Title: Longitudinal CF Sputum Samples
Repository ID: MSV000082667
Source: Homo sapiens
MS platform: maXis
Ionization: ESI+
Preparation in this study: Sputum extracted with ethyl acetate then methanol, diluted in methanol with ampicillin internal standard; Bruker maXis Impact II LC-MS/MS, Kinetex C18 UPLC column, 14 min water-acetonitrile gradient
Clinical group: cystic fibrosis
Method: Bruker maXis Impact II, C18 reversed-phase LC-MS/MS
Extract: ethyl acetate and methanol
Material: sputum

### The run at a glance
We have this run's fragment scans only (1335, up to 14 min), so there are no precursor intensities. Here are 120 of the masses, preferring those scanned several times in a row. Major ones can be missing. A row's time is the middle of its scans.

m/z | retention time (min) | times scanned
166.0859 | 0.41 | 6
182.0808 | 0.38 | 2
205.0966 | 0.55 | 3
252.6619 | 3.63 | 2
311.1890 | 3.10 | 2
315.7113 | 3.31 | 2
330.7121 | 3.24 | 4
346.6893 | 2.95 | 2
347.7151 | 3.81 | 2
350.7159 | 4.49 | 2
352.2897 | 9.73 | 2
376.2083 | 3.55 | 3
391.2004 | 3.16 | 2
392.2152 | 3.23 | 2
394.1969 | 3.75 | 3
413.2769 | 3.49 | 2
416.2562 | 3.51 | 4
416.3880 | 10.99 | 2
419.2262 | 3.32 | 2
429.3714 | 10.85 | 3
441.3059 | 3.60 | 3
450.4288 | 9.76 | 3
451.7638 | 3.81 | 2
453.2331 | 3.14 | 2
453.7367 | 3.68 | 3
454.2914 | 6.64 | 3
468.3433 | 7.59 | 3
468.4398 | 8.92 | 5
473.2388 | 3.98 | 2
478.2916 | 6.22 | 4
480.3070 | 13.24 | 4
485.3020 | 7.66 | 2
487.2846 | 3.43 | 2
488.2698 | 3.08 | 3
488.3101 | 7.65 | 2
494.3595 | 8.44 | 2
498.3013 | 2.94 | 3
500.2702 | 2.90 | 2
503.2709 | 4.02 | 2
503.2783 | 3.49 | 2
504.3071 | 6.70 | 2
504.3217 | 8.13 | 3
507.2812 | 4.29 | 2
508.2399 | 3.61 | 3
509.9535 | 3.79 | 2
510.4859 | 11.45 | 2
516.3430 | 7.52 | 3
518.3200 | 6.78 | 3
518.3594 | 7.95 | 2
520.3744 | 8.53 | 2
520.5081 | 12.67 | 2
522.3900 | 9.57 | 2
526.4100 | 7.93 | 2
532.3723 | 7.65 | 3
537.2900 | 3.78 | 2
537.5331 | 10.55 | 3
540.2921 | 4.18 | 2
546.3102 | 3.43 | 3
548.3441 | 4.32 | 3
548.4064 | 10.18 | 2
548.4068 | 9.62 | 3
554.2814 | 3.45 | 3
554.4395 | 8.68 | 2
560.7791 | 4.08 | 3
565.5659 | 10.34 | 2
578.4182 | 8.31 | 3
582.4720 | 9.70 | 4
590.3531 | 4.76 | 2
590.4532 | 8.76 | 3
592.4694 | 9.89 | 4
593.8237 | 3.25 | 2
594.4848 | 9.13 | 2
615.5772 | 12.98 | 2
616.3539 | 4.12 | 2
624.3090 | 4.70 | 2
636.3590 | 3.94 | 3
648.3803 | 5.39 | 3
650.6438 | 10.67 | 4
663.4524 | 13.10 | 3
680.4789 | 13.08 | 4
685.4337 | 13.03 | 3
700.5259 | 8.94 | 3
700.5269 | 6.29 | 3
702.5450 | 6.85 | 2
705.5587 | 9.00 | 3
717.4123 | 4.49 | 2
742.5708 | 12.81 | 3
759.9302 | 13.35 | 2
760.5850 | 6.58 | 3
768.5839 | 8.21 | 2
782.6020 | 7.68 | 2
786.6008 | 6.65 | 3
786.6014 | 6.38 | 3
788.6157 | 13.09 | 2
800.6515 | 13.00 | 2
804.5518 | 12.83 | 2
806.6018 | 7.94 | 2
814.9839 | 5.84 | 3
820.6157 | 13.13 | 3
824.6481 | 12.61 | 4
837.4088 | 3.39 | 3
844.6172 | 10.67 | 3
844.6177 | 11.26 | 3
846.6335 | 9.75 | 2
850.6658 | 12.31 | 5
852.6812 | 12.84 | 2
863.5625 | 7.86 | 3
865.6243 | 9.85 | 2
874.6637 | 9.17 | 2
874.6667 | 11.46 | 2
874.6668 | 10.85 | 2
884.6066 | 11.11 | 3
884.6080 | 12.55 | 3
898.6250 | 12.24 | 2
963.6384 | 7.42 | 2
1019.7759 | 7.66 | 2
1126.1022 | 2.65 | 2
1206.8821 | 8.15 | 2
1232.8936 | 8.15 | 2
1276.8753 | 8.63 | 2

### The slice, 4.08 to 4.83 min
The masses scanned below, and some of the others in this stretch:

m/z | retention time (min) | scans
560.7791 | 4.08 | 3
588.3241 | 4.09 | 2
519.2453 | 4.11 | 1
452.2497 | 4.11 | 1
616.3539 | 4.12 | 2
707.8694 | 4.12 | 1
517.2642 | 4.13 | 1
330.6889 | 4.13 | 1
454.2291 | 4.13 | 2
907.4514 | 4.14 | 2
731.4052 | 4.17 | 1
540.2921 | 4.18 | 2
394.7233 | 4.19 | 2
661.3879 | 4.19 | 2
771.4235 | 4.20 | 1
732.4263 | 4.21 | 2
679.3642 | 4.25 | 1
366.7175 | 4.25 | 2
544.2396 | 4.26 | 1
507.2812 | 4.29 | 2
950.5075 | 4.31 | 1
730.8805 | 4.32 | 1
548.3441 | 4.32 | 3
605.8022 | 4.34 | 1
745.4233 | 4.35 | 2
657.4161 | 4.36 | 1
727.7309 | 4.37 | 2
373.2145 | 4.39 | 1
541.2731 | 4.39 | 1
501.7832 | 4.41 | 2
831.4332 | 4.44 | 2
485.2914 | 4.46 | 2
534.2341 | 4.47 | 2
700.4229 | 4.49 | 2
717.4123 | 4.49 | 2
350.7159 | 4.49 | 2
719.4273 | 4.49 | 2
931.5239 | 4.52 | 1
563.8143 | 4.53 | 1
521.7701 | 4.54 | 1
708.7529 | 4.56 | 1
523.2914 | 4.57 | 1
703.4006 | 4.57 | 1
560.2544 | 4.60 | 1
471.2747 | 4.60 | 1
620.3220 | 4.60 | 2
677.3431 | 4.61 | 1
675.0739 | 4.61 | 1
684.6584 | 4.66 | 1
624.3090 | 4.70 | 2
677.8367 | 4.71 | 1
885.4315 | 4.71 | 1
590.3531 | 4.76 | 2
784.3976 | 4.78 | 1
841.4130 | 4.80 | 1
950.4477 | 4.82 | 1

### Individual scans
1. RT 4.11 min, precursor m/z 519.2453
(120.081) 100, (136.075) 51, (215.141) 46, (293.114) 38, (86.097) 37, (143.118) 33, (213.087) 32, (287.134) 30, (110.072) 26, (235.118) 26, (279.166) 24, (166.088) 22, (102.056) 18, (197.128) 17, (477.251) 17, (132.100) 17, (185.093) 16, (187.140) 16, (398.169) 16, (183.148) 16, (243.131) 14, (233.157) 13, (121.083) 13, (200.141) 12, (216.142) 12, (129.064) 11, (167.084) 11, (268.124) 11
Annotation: Ion formula probably C25H35N4O8+. A better scan would help confirm this. Confidence 0.57.
Peak assignments: 398.169 C18H26N2O8+•; 287.134 C11H19N4O5+; 279.166 C10H23N4O5+; 268.124 C21H16+•; 215.141 C13H17N3+•; 213.087 C9H13N2O4+; 197.128 C10H17N2O2+; 183.148 C10H19N2O+; 143.118 C7H15N2O+; 136.075 C8H10NO+; 120.081 C8H10N+; 110.072 C5H8N3+; 86.097 C5H12N+

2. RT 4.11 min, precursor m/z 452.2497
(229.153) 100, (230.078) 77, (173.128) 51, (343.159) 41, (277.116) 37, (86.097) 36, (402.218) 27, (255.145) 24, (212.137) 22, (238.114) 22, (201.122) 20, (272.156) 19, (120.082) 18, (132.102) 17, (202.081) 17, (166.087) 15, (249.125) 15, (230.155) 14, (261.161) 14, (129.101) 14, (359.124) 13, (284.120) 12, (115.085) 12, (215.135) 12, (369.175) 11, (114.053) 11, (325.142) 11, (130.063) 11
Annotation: Fragments with one fitting formula: 173.128 C8H17N2O2+, 132.102 C6H14NO2+.

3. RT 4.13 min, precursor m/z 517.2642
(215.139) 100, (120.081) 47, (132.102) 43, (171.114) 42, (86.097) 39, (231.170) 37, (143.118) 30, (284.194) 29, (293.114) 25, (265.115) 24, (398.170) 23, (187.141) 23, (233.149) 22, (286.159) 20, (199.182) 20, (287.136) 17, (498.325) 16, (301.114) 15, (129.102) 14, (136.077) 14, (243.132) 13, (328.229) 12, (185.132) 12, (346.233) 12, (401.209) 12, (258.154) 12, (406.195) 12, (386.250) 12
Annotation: Fragments with one fitting formula: 143.118 C7H15N2O+, 132.102 C6H14NO2+, 129.102 C6H13N2O+.

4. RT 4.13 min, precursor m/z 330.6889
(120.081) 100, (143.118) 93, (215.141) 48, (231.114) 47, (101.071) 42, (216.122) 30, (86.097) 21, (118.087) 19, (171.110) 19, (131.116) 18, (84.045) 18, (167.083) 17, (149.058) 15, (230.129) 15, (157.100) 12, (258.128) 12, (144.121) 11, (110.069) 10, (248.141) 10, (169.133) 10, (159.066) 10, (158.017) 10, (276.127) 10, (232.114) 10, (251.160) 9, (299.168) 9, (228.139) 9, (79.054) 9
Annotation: Fragments with one fitting formula: 79.054 C6H7+.

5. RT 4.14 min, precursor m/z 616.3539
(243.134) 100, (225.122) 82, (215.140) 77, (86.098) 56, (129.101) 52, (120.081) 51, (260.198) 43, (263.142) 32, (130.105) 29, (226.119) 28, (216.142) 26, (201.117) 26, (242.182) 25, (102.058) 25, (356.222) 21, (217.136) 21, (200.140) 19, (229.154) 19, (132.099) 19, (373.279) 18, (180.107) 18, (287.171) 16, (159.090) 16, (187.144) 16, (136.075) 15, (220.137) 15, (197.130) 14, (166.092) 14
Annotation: Likely formula C28H49N5O10 ([M+H]+, ion C28H50N5O10+). A better scan would help confirm this. Confidence 0.91.
Peak assignments: 373.279 C18H37N4O4+; 287.171 C12H23N4O4+; 263.142 C19H19O+; 229.154 C11H21N2O3+; 226.119 C12H18O4+•; 225.122 C11H17N2O3+; 187.144 C9H19N2O2+; 136.075 C8H10NO+; 129.101 C6H13N2O+; 120.081 C8H10N+

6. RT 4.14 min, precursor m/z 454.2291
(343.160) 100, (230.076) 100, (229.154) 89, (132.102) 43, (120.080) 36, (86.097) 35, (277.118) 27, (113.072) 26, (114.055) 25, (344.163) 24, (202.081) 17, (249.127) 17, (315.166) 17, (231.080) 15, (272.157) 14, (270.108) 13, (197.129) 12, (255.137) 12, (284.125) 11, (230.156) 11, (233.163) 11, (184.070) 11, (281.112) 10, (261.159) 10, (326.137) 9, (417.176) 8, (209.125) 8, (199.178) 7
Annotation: Fragments with one fitting formula: 132.102 C6H14NO2+, 120.080 C8H10N+, 114.055 C5H8NO2+. Possible markers: 120.080 (phenylalanine immonium).

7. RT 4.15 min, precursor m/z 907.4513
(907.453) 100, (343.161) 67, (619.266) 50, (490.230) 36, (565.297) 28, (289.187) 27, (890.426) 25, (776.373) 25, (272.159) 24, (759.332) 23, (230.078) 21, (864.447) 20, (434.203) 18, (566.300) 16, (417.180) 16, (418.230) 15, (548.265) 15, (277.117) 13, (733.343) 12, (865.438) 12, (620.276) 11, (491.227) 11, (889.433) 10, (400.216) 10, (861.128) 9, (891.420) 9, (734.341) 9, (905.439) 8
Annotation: Mass differences fit NH3 to 890.426, HNCO to 864.447.

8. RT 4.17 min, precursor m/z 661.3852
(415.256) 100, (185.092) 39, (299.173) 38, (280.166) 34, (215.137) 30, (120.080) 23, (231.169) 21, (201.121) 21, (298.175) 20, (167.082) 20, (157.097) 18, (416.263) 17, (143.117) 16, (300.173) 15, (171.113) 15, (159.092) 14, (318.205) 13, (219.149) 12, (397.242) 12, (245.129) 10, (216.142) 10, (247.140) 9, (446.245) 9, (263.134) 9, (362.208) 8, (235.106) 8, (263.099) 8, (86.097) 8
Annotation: Fragments with one fitting formula: 171.113 C8H15N2O2+, 159.092 C10H11N2+, 157.097 C7H13N2O2+, 143.117 C7H15N2O+, 120.080 C8H10N+, 86.097 C5H12N+. Possible markers: 120.080 (phenylalanine immonium).

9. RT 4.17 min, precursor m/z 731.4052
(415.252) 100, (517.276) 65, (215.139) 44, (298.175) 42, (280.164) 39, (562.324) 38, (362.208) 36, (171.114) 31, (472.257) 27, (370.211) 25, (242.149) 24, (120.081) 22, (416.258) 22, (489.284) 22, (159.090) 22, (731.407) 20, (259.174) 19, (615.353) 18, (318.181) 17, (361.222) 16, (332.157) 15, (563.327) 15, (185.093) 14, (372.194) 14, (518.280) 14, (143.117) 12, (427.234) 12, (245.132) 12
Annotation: Fragments with one fitting formula: 143.117 C7H15N2O+, 120.081 C8H10N+. Possible markers: 120.081 (phenylalanine immonium).

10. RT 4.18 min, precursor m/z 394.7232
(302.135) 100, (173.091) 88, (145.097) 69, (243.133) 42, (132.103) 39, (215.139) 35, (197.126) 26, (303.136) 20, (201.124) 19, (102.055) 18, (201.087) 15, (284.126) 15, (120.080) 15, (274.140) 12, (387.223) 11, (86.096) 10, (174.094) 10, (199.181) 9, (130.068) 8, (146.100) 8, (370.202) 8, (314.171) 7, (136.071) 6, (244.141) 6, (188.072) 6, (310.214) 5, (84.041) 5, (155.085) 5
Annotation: Fragments with one fitting formula: 173.091 C7H13N2O3+, 155.085 C12H11+, 145.097 C6H13N2O2+, 120.080 C8H10N+, 102.055 C4H8NO2+, 86.096 C5H12N+.

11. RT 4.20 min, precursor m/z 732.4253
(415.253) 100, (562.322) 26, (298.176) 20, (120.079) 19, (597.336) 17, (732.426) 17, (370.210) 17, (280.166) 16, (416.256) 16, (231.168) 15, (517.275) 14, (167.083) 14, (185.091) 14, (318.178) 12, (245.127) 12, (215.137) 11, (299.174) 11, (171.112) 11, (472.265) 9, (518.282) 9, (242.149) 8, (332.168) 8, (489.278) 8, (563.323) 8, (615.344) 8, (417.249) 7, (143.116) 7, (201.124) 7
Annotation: Likely formula C36H57N7O9 ([M+H]+, ion C36H58N7O9+). Confidence 0.88.
Peak assignments: 732.426 precursor; 597.336 C31H45N6O6+ (loss of C5H13NO3); 562.322 C28H44N5O7+ (loss of C8H14N2O2); 518.282 C22H40N5O9+; 517.275 C25H37N6O6+; 489.278 C23H41N2O9+; 417.249 C22H33N4O4+; 415.253 C19H35N4O6+; 299.174 C18H23N2O2+; 280.166 C14H22N3O3+; 245.127 C14H17N2O2+; 242.149 C11H20N3O3+; 185.091 C8H13N2O3+; 171.112 C8H15N2O2+

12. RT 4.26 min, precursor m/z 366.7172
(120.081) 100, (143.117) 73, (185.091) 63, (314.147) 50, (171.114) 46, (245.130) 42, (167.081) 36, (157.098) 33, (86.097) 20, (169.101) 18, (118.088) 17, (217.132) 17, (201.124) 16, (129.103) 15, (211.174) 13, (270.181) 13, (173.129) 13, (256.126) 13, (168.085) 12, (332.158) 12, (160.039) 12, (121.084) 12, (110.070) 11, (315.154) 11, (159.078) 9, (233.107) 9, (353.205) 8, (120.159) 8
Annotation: Fragments with one fitting formula: 143.117 C7H15N2O+, 86.097 C5H12N+. Possible markers: 86.097 (leucine or isoleucine immonium).

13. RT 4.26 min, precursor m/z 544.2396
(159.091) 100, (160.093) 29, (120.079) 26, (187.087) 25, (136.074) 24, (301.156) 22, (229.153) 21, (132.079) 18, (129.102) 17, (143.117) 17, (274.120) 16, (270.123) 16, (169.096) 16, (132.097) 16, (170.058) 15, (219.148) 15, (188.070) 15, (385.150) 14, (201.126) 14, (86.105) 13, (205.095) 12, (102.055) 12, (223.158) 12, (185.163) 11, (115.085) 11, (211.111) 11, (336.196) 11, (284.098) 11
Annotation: Ion formula probably C26H34N5O8+. A better scan would help confirm this. Confidence 0.77.
Peak assignments: 385.150 C19H21N4O5+ (loss of C7H13NO3); 301.156 C20H19N3+•; 284.098 C10H14N5O5+; 270.123 C15H16N3O2+; 229.153 C11H21N2O3+; 219.148 C13H19N2O+; 211.111 C15H15O+; 201.126 C12H15N3+•; 188.070 C11H10NO2+; 187.087 C11H11N2O+; 170.058 C9H6N4+•; 169.096 C6H11N5O+•; 159.091 C10H11N2+; 143.117 C7H15N2O+; 136.074 C6H8N4+•; 129.102 C6H13N2O+; 102.055 C4H8NO2+

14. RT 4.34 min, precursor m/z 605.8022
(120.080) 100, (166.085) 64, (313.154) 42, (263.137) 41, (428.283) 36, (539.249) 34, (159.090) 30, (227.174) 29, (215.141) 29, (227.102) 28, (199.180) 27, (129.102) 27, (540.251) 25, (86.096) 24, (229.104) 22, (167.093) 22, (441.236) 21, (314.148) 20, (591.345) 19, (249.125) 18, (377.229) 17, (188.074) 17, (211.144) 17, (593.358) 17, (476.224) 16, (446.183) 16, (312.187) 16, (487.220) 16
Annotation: Fragments with one fitting formula: 129.102 C6H13N2O+, 86.096 C5H12N+. Possible markers: 86.096 (leucine or isoleucine immonium).

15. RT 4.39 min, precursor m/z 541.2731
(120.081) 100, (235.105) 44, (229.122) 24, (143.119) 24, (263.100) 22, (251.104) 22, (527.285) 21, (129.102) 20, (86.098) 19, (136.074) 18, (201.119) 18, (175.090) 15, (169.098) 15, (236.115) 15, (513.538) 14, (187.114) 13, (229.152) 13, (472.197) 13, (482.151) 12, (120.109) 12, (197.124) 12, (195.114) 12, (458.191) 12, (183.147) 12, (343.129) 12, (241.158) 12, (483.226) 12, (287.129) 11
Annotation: Fragments with one fitting formula: 129.102 C6H13N2O+, 120.081 C8H10N+. Possible markers: 120.081 (phenylalanine immonium).

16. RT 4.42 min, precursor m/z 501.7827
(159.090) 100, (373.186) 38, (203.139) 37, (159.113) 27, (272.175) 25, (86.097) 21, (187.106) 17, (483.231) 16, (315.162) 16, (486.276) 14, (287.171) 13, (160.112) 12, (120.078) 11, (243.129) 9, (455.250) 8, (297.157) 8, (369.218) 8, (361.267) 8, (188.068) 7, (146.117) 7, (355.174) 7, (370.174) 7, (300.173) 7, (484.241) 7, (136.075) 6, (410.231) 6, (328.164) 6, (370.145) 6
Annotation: Fragments with one fitting formula: 160.112 C11H14N+, 159.113 C7H15N2O2+, 146.117 C7H16NO2+, 136.075 C8H10NO+, 86.097 C5H12N+. Possible markers: 86.097 (leucine or isoleucine immonium).

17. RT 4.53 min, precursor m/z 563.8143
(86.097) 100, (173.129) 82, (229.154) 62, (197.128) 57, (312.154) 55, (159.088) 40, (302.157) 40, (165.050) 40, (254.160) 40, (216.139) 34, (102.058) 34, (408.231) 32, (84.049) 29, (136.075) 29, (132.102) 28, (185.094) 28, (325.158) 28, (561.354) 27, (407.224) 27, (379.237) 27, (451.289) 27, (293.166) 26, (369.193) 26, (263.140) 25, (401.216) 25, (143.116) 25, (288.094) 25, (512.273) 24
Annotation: Fragments with one fitting formula: 136.075 C8H10NO+, 132.102 C6H14NO2+. Possible markers: 136.075 (tyrosine immonium).

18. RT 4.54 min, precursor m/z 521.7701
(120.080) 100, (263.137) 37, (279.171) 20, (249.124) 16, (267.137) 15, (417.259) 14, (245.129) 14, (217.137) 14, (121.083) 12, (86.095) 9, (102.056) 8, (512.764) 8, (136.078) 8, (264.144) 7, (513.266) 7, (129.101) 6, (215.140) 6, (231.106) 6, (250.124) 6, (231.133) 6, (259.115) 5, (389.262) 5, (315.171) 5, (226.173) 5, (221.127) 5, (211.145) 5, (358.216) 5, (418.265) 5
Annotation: Fragments with one fitting formula: 129.101 C6H13N2O+, 120.080 C8H10N+. Possible markers: 120.080 (phenylalanine immonium).

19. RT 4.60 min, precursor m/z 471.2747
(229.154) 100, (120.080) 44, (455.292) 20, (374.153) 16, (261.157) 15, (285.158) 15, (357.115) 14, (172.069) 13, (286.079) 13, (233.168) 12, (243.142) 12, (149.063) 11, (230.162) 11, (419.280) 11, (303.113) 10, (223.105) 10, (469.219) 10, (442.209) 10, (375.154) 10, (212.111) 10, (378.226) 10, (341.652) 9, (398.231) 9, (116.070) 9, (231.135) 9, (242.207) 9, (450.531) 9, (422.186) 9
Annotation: Fragments with one fitting formula: 120.080 C8H10N+, 116.070 C5H10NO2+. Possible markers: 120.080 (phenylalanine immonium).

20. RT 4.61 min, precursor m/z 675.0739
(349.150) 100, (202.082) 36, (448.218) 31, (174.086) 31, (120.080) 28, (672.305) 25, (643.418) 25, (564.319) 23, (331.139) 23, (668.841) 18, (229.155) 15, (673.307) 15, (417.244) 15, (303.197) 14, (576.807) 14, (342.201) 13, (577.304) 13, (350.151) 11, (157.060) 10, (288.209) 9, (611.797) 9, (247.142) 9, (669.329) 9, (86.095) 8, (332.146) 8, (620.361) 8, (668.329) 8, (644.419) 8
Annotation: Fragments with one fitting formula: 157.060 C6H9N2O3+, 120.080 C8H10N+. Possible markers: 120.080 (phenylalanine immonium).

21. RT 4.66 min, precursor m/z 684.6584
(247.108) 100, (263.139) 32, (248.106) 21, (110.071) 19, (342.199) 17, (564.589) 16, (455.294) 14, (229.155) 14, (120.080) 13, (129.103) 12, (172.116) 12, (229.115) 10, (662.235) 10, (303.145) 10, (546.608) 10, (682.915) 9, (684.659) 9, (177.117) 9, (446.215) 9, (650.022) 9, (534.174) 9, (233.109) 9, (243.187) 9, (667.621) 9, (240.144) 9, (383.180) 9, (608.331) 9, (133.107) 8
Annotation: Fragments with one fitting formula: 120.080 C8H10N+, 110.071 C5H8N3+. Possible markers: 110.071 (histidine immonium).

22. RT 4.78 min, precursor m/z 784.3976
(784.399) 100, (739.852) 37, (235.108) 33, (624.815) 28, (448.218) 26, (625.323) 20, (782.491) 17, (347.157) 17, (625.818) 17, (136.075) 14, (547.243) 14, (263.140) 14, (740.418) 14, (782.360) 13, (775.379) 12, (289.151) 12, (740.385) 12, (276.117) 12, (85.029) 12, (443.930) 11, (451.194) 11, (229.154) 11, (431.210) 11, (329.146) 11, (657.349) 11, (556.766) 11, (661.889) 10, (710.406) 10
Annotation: Fragments with one fitting formula: 136.075 C8H10NO+. Possible markers: 136.075 (tyrosine immonium).

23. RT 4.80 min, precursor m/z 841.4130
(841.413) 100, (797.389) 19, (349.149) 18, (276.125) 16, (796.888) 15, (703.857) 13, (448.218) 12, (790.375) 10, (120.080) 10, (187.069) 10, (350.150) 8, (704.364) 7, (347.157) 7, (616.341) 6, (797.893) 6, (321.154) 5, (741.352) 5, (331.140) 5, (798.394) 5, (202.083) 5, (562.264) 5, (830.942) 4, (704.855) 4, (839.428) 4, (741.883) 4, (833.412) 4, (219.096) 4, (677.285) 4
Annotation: Fragments with one fitting formula: 120.080 C8H10N+. Possible markers: 120.080 (phenylalanine immonium).

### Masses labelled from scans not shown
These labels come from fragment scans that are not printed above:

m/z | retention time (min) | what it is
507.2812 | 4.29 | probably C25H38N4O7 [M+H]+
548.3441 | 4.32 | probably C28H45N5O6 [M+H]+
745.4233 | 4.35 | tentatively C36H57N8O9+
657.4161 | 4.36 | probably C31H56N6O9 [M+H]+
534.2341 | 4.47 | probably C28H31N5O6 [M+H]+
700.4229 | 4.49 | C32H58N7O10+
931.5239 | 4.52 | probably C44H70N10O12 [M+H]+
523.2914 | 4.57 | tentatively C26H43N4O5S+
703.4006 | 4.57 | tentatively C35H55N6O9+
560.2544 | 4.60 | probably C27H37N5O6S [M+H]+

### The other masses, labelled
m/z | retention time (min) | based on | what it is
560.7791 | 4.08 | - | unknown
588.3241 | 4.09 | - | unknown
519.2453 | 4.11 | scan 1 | tentatively C25H35N4O8+
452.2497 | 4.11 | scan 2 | unknown
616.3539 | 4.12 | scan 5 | probably C28H49N5O10 [M+H]+
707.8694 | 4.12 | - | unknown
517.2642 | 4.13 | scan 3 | unknown
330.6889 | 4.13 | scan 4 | unknown
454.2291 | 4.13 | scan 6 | unknown
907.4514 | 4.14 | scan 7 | unknown
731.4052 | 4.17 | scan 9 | unknown
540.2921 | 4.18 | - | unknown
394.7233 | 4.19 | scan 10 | unknown
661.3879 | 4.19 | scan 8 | unknown
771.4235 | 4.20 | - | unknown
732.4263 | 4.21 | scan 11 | probably C36H57N7O9 [M+H]+
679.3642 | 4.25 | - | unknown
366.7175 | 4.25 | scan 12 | unknown
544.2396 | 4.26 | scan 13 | tentatively C26H34N5O8+
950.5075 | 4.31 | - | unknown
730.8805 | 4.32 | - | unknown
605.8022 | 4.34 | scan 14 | unknown
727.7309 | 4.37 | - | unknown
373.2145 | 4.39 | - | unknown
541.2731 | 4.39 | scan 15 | unknown
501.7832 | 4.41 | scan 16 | unknown
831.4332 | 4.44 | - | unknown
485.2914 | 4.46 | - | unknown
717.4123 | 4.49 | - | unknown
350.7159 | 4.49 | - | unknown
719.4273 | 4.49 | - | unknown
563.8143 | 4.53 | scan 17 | unknown
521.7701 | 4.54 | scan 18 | unknown
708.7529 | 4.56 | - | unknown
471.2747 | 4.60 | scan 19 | unknown
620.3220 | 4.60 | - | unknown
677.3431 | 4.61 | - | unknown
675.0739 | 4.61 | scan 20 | unknown
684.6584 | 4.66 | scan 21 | unknown
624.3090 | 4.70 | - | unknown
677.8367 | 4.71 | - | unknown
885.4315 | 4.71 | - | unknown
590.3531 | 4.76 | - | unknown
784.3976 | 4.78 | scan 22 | unknown
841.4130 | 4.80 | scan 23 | unknown
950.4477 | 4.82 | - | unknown